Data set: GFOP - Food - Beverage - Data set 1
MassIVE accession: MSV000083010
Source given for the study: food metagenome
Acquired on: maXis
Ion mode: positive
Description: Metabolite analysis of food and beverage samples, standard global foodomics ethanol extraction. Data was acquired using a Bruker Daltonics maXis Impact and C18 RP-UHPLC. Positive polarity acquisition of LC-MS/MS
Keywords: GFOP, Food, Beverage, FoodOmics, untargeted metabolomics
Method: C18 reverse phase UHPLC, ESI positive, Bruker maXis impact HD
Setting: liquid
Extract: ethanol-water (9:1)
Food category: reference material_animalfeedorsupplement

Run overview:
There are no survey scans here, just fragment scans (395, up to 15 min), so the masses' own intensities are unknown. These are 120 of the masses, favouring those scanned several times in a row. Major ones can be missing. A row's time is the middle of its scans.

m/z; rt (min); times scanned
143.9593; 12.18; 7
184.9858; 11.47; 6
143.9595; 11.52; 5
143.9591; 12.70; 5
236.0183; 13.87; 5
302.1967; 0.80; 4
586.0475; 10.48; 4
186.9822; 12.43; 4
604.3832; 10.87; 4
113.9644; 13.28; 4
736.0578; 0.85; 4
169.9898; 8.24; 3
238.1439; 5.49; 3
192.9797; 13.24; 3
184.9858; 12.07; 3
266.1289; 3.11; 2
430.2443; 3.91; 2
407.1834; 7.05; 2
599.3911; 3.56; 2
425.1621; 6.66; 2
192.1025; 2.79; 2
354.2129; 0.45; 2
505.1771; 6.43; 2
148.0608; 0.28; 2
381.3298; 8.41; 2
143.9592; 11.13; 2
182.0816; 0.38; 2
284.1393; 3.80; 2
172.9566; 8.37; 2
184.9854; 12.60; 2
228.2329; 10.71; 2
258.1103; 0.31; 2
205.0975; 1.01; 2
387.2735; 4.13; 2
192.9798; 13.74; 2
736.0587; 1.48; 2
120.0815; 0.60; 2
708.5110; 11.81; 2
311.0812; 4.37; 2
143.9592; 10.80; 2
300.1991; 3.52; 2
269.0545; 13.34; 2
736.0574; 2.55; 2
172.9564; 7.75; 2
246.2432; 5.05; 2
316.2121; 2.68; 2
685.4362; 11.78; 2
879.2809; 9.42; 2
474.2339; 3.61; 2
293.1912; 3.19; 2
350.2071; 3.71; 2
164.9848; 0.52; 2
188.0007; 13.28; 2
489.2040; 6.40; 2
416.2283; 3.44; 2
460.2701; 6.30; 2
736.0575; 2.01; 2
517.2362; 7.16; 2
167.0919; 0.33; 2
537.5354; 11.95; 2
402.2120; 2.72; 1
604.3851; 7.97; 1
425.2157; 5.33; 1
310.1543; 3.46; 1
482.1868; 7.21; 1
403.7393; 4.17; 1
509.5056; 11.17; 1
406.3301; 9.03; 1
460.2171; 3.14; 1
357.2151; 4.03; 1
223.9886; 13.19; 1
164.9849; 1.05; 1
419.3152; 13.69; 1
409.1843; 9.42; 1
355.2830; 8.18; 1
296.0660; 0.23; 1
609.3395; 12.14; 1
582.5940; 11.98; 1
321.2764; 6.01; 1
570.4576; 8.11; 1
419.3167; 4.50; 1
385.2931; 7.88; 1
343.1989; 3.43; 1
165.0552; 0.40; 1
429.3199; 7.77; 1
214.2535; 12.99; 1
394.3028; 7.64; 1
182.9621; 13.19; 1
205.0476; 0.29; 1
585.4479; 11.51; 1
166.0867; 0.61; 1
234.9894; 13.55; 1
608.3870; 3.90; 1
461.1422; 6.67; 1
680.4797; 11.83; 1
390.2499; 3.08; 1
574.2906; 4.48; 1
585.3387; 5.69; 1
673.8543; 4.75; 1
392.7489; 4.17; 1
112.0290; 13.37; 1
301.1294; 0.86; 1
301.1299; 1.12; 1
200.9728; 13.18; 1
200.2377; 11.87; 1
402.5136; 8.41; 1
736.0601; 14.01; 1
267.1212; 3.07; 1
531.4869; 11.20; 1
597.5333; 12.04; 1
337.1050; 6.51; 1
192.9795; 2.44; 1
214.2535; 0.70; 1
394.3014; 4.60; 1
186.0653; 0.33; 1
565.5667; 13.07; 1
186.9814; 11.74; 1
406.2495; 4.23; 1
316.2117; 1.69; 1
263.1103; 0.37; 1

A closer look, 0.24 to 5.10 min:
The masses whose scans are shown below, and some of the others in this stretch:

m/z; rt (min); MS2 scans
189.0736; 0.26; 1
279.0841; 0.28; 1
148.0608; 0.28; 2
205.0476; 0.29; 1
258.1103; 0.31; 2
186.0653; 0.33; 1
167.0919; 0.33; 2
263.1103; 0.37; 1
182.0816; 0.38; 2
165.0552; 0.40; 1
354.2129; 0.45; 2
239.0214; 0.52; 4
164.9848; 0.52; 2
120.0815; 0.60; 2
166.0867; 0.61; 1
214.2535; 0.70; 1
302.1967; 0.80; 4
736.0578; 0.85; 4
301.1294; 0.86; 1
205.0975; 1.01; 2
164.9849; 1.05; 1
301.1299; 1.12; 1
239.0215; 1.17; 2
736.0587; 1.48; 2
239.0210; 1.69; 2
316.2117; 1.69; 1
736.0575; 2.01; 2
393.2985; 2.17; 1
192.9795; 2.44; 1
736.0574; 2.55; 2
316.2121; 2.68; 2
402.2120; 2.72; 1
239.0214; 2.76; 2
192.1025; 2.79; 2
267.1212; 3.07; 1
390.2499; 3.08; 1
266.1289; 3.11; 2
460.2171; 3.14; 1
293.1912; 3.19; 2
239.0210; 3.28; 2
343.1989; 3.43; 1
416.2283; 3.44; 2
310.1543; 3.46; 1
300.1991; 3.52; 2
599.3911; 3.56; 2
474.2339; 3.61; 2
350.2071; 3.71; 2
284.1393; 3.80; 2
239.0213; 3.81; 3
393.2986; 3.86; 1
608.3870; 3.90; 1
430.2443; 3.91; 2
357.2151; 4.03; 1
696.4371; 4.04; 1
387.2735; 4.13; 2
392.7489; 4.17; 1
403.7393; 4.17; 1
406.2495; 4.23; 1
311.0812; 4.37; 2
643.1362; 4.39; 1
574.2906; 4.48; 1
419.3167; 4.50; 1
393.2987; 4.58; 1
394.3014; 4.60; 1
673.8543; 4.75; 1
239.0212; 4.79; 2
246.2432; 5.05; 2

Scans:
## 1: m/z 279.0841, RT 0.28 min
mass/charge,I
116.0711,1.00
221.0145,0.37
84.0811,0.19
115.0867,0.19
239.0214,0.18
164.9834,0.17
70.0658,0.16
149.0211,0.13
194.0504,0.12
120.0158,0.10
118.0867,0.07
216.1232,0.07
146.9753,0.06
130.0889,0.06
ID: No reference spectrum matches. No confident formula.

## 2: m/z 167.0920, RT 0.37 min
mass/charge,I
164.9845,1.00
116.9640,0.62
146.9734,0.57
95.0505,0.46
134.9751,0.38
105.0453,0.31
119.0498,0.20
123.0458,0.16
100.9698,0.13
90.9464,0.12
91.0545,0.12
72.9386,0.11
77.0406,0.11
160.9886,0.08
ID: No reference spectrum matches. No confident formula.

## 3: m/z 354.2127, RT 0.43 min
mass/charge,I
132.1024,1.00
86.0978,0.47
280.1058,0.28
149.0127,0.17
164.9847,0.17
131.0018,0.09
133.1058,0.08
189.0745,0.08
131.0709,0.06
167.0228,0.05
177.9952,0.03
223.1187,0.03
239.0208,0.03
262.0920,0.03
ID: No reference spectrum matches. Ranked ion formulas (unconfirmed): C15H32NO8+ 0.40.

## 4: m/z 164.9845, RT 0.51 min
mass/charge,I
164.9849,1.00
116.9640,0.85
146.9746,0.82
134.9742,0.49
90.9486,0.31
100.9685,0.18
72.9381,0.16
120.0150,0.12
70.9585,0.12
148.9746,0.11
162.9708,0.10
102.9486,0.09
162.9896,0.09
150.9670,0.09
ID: Reads as inorganic or metal-containing ion. Confidence 0.80.

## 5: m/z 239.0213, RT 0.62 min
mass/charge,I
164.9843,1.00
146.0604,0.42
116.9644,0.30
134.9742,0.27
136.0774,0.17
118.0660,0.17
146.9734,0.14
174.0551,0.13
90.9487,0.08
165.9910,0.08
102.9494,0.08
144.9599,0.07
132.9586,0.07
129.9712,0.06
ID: Reads as inorganic or metal-containing ion. Confidence 0.80.

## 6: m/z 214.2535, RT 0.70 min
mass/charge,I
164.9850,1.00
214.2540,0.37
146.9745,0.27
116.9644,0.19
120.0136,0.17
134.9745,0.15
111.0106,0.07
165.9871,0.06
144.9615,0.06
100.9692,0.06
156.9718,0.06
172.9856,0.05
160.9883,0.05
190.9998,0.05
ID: Best ion formula, uncertain: C14H32N+. Some main peaks are unassigned, so the spectrum may be mixed.

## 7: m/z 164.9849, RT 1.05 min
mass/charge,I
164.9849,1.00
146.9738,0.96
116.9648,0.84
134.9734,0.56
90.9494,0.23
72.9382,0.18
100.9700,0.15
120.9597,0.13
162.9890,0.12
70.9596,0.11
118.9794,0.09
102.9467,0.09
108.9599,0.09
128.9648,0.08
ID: Reads as inorganic or metal-containing ion. Confidence 0.80.

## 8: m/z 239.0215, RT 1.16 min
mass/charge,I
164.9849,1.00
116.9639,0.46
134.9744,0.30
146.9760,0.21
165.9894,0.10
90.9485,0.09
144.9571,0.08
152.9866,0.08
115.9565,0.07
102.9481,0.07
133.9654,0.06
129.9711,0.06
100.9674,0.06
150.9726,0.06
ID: Reads as inorganic or metal-containing ion. Confidence 0.80.

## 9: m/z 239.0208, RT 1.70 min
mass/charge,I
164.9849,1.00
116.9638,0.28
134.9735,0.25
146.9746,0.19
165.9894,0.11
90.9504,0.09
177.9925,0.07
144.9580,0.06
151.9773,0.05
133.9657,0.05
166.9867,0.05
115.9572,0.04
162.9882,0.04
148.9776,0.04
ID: Reads as inorganic or metal-containing ion. Confidence 0.80.

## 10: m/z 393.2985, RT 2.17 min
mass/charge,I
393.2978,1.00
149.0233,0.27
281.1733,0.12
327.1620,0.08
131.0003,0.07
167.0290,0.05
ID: Ion formula C22H42NaO4+; adduct and structure open.

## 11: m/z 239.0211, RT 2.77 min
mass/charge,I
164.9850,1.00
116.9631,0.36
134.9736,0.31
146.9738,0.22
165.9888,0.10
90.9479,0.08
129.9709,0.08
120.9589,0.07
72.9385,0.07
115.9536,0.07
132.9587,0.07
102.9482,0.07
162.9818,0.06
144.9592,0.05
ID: Reads as inorganic or metal-containing ion. Confidence 0.80.

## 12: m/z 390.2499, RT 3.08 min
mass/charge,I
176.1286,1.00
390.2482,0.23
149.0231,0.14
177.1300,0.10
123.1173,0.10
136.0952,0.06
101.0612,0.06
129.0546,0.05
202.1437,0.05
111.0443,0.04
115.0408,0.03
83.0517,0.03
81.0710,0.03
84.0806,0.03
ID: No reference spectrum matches. No confident formula.

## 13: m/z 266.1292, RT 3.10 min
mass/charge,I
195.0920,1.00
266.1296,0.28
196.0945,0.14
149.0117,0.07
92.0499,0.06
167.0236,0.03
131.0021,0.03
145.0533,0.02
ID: Likely formula C16H15N3O ([M+H]+, ion C16H16N3O+). Confidence 0.85.

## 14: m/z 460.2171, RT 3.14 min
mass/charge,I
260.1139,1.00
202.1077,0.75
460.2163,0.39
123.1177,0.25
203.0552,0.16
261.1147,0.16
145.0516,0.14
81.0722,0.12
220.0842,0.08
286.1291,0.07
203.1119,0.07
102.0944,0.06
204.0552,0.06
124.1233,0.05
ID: Best ion formula, uncertain: C21H34NO10+. Confidence 0.58.
Possible structures for C21H33NO10 [M+H]+ (probability): CC1(C)CC(OC(=O)CCC(=O)O)CC(C)(C)N1CCOC(=O)CCC(=O)OCC(=O)O (in silico) 0.11; something else 0.89

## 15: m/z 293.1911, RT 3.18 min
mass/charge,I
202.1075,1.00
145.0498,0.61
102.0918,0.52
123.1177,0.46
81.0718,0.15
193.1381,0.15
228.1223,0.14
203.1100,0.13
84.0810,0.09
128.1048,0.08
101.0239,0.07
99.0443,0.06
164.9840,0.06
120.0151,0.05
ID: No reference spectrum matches. No confident formula.

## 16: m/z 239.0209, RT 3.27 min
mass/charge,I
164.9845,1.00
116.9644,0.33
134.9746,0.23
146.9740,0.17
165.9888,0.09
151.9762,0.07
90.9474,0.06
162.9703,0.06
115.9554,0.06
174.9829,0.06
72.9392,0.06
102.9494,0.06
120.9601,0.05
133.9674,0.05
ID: Reads as inorganic or metal-containing ion. Confidence 0.80.

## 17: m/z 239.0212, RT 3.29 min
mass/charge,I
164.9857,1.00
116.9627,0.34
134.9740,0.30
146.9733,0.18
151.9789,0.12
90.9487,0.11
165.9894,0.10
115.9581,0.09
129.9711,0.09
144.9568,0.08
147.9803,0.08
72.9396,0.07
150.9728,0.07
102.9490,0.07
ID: Reads as inorganic or metal-containing ion. Confidence 0.80.

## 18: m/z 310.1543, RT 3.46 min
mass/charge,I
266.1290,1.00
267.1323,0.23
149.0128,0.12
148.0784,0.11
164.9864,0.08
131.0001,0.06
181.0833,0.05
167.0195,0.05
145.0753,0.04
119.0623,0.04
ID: Tentatively Nerisopam, COc1cc2c(cc1OC)C(c1ccc(N)cc1)=NN=C(C)C2 (C18H19N3O2, [M+H]+). Confidence 0.62.
Possible structures for C18H19N3O2 [M+H]+ (probability): Nerisopam, COc1cc2c(cc1OC)C(c1ccc(N)cc1)=NN=C(C)C2 0.62; something else 0.38

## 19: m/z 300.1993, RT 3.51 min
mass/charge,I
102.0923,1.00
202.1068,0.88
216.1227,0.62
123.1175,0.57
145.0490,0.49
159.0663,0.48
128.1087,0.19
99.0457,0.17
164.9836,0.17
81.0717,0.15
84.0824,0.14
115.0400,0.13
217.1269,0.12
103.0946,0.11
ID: Reads as magnesium adduct ion (MgC12H31NO4Na+). Confidence 0.56.

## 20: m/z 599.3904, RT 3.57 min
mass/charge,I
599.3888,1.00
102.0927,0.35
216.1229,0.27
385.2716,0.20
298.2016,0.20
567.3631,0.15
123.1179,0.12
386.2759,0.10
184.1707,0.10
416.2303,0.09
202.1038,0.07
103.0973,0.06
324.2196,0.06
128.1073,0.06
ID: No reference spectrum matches. No confident formula.

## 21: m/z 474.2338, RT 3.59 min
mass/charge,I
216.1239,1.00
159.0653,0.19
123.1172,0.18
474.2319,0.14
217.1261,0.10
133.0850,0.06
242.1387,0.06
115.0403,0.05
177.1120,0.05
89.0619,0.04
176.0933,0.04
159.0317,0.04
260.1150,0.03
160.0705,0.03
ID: Best ion formula, uncertain: C22H36NO10+. Confidence 0.50.

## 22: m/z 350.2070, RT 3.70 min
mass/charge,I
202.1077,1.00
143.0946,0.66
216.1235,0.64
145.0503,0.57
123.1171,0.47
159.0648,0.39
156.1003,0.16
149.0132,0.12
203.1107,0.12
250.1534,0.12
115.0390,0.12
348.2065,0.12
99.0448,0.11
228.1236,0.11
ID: Likely formula C18H27N3O4 ([M+H]+, ion C18H28N3O4+). This scan alone may not settle the call. Confidence 0.87.
Possible structures for C18H27N3O4 [M+H]+ (probability): Leu-Ala-Phe, CC(C)CC(N)C(=O)NC(C)C(=O)NC(Cc1ccccc1)C(=O)O 0.05; Ile-Ala-Phe, CCC(C)C(N)C(=O)NC(C)C(=O)NC(Cc1ccccc1)C(=O)O 0.05; something else 0.90

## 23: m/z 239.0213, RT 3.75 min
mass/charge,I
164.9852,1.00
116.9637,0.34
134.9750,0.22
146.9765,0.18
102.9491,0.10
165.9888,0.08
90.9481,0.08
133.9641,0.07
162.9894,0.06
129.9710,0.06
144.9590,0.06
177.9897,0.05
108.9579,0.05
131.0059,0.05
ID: Reads as inorganic or metal-containing ion. Confidence 0.80.

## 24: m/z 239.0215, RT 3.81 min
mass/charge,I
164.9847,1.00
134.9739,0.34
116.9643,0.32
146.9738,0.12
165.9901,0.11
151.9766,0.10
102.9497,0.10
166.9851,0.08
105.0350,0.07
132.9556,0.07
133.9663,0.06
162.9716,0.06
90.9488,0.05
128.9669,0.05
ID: Reads as inorganic or metal-containing ion. Confidence 0.80.

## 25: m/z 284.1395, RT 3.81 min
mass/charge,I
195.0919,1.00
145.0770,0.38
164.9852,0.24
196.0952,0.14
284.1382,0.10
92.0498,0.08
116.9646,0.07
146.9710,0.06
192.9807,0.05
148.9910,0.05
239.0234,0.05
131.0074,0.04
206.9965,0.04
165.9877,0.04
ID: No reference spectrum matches. Ranked ion formulas (unconfirmed): C16H18N3O2+ 0.31.

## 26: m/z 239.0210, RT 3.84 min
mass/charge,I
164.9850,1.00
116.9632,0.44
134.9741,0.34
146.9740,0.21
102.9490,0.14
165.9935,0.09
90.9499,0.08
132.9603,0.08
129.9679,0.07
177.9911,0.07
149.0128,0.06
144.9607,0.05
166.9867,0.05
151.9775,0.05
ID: Reads as inorganic or metal-containing ion. Confidence 0.80.

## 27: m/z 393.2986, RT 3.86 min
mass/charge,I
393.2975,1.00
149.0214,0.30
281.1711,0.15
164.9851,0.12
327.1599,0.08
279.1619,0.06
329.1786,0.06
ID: Tentatively Di(2-ethylhexyl) adipate, CCCCC(CC)COC(=O)CCCCC(=O)OCC(CC)CCCC (C22H42O4, [M+Na]+).

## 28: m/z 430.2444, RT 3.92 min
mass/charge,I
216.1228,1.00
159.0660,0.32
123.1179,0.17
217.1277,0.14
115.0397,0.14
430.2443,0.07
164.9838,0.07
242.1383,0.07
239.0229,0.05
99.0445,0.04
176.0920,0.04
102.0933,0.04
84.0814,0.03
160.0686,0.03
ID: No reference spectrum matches. No confident formula.

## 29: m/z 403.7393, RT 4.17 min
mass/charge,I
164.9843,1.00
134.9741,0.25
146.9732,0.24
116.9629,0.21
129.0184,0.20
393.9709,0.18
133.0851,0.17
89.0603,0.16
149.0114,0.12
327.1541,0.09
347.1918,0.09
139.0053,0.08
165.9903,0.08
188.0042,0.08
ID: Reads as inorganic or metal-containing ion. Confidence 0.80.

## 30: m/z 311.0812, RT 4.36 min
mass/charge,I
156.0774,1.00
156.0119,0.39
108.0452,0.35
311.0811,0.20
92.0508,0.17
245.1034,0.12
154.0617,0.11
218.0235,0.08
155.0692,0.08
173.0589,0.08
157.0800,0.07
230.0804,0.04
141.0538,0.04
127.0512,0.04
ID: Peaks explained: 156.0774 C6H10N3O2+, 156.0119 C6H6NO2S+, 108.0452 C6H6NO+, 92.0508 C6H6N+. Likely Sulfadimethoxine, COc1cc(NS(=O)(=O)c2ccc(N)cc2)nc(OC)n1 (C12H14N4O4S, [M+H]+). Confidence 0.79.
Possible structures for C12H14N4O4S [M+H]+ (probability): Sulfadimethoxine, COc1cc(NS(=O)(=O)c2ccc(N)cc2)nc(OC)n1 0.79; sulphamoprine, COc1cc(OC)nc(NS(=O)(=O)c2ccc(N)cc2)n1 0.09; Sulfadoxine, COc1ncnc(NS(=O)(=O)c2ccc(N)cc2)c1OC 0.05; something else 0.07

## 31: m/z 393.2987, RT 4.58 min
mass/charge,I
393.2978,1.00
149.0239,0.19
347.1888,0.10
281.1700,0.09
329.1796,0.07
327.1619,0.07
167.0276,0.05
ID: Best ion formula, uncertain: C22H42NaO4+.

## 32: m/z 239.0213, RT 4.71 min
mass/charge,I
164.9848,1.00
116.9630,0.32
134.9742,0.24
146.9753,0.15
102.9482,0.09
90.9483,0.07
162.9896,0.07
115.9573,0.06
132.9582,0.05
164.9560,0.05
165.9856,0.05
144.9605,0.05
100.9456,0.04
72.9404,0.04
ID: Reads as inorganic or metal-containing ion. Confidence 0.80.

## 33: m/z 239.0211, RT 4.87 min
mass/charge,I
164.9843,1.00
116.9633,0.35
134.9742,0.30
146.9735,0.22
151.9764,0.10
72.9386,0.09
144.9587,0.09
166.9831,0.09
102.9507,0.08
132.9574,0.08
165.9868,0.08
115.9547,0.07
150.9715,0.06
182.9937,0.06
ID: Reads as inorganic or metal-containing ion. Confidence 0.80.

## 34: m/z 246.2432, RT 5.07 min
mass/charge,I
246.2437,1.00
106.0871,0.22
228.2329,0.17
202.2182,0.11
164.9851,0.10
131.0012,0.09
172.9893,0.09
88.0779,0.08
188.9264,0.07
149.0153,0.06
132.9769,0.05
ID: Peaks explained: 228.2329 C14H30NO+, 202.2182 C12H28NO+, 106.0871 C4H12NO2+. Likely formula C14H31NO2 ([M+H]+, ion C14H32NO2+).

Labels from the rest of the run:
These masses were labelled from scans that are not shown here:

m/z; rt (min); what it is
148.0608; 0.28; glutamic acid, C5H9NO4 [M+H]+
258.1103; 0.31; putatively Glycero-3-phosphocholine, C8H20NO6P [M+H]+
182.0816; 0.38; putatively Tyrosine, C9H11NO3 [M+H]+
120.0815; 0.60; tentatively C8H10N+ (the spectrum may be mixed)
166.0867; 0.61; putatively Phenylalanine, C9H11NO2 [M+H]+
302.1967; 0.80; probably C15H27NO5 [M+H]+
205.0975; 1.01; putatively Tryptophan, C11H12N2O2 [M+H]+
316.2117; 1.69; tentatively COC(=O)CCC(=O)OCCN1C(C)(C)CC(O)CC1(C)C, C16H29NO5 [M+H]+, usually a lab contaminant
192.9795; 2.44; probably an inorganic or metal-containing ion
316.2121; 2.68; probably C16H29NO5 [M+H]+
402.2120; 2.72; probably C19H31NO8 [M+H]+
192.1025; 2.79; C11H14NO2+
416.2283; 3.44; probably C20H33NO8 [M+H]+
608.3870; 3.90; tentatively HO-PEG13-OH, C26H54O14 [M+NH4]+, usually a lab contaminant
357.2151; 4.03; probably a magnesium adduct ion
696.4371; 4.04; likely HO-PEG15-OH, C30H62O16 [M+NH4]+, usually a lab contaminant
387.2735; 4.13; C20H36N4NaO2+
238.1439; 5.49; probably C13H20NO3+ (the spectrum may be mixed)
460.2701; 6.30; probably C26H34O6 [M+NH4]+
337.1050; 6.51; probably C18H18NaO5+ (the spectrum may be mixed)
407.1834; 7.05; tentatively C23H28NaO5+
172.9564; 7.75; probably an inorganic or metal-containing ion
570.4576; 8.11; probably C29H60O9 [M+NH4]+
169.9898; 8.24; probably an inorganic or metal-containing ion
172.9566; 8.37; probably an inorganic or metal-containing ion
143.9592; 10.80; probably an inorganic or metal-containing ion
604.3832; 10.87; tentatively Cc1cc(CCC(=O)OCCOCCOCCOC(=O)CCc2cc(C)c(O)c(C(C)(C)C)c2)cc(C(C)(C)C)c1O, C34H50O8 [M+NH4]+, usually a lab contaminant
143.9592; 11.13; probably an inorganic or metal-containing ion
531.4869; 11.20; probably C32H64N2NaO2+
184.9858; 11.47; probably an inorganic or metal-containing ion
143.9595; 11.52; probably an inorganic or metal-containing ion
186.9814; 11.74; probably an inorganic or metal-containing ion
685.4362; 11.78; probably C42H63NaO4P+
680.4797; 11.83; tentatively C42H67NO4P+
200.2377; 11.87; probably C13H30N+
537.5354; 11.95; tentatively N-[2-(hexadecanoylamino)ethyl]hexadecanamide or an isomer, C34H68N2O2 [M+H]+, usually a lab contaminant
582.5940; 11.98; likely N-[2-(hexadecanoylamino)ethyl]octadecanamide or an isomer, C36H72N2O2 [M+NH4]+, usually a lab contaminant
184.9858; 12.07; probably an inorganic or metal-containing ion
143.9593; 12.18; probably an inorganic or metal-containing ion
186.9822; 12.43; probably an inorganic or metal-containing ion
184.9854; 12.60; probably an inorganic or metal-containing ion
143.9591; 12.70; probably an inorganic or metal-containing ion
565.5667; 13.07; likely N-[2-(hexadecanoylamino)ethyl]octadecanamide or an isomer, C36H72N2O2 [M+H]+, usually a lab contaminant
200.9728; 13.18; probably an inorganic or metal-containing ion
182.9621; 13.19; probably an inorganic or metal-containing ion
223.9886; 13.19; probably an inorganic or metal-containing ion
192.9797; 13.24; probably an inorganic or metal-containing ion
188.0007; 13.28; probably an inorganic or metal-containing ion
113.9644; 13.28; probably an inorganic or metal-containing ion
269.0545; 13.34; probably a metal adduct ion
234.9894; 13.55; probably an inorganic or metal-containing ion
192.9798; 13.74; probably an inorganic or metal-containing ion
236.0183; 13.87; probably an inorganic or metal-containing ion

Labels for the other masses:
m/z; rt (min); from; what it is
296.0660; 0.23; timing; probably [M+K]+ of the molecule that gives 258.1103 (putatively Glycero-3-phosphocholine)
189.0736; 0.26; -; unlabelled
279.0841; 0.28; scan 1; unlabelled
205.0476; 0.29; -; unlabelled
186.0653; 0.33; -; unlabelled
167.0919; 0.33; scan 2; unlabelled
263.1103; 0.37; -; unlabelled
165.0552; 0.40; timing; probably [M+H-NH3]+ of the molecule that gives 182.0816 (putatively Tyrosine)
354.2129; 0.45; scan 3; unlabelled
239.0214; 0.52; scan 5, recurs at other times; probably an inorganic or metal-containing ion (perhaps background, or a peak's tail)
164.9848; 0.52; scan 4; probably an inorganic or metal-containing ion
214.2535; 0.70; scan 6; tentatively C14H32N+ (the spectrum may be mixed)
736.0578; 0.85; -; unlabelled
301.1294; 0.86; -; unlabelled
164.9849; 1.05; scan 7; probably an inorganic or metal-containing ion
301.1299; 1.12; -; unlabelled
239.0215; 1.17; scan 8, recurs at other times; probably an inorganic or metal-containing ion (perhaps background, or a peak's tail)
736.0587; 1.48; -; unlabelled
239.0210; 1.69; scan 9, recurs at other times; probably an inorganic or metal-containing ion (perhaps background, or a peak's tail)
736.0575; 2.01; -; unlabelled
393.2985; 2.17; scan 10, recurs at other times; probably C22H42NaO4+ (perhaps background, or a peak's tail)
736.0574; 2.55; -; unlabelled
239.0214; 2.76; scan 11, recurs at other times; probably an inorganic or metal-containing ion (perhaps background, or a peak's tail)
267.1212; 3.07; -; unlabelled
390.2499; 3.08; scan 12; unlabelled
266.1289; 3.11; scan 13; probably C16H15N3O [M+H]+
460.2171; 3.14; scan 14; tentatively C21H34NO10+
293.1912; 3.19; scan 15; unlabelled
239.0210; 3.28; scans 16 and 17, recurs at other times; probably an inorganic or metal-containing ion (perhaps background, or a peak's tail)
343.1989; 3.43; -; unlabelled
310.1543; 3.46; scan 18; tentatively Nerisopam, C18H19N3O2 [M+H]+
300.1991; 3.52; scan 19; probably a magnesium adduct ion
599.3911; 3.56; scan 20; unlabelled
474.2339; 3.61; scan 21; tentatively C22H36NO10+
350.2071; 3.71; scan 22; probably C18H27N3O4 [M+H]+
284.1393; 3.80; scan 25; unlabelled
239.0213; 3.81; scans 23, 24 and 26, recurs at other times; probably an inorganic or metal-containing ion (perhaps background, or a peak's tail)
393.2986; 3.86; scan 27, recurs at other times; tentatively Di(2-ethylhexyl) adipate, C22H42O4 [M+Na]+, usually a lab contaminant (perhaps background, or a peak's tail)
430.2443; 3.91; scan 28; unlabelled
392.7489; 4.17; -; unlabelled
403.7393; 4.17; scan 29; probably an inorganic or metal-containing ion
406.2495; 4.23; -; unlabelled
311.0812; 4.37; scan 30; likely Sulfadimethoxine, C12H14N4O4S [M+H]+, often an added standard
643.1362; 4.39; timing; probably [2M+Na]+ of the molecule that gives 311.0812 (likely Sulfadimethoxine), often an added standard
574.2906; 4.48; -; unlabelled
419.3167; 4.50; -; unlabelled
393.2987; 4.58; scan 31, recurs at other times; tentatively C22H42NaO4+ (perhaps background, or a peak's tail)
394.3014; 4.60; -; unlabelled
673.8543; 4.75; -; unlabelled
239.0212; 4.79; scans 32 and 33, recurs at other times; probably an inorganic or metal-containing ion (perhaps background, or a peak's tail)
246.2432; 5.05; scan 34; probably C14H31NO2 [M+H]+
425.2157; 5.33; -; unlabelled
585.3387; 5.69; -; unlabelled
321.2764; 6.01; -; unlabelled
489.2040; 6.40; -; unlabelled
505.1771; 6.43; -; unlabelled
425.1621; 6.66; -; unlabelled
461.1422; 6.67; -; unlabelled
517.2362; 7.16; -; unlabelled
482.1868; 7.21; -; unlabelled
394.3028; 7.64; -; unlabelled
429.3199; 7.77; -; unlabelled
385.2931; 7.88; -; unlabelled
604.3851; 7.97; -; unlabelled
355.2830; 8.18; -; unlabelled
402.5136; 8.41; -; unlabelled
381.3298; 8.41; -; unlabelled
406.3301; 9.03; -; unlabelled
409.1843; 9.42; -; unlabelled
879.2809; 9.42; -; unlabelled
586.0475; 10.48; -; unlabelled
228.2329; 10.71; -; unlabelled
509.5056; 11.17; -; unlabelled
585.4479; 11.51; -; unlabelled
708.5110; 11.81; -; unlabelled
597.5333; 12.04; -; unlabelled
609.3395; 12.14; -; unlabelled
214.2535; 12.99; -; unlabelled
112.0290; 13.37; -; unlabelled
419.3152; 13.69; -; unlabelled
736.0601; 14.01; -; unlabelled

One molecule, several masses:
- At 0.31 min, 2 masses probably come from one molecule, putatively Glycero-3-phosphocholine (C8H20NO6P): 258.1103 [M+H]+ and 296.0660 [M+K]+.
- At 0.38 min, 2 masses probably come from one molecule, putatively Tyrosine (C9H11NO3): 182.0816 [M+H]+ and 165.0552 [M+H-NH3]+.
- At 4.37 min, 2 masses probably come from one molecule, likely Sulfadimethoxine (C12H14N4O4S), often an added standard: 311.0812 [M+H]+ and 643.1362 [2M+Na]+.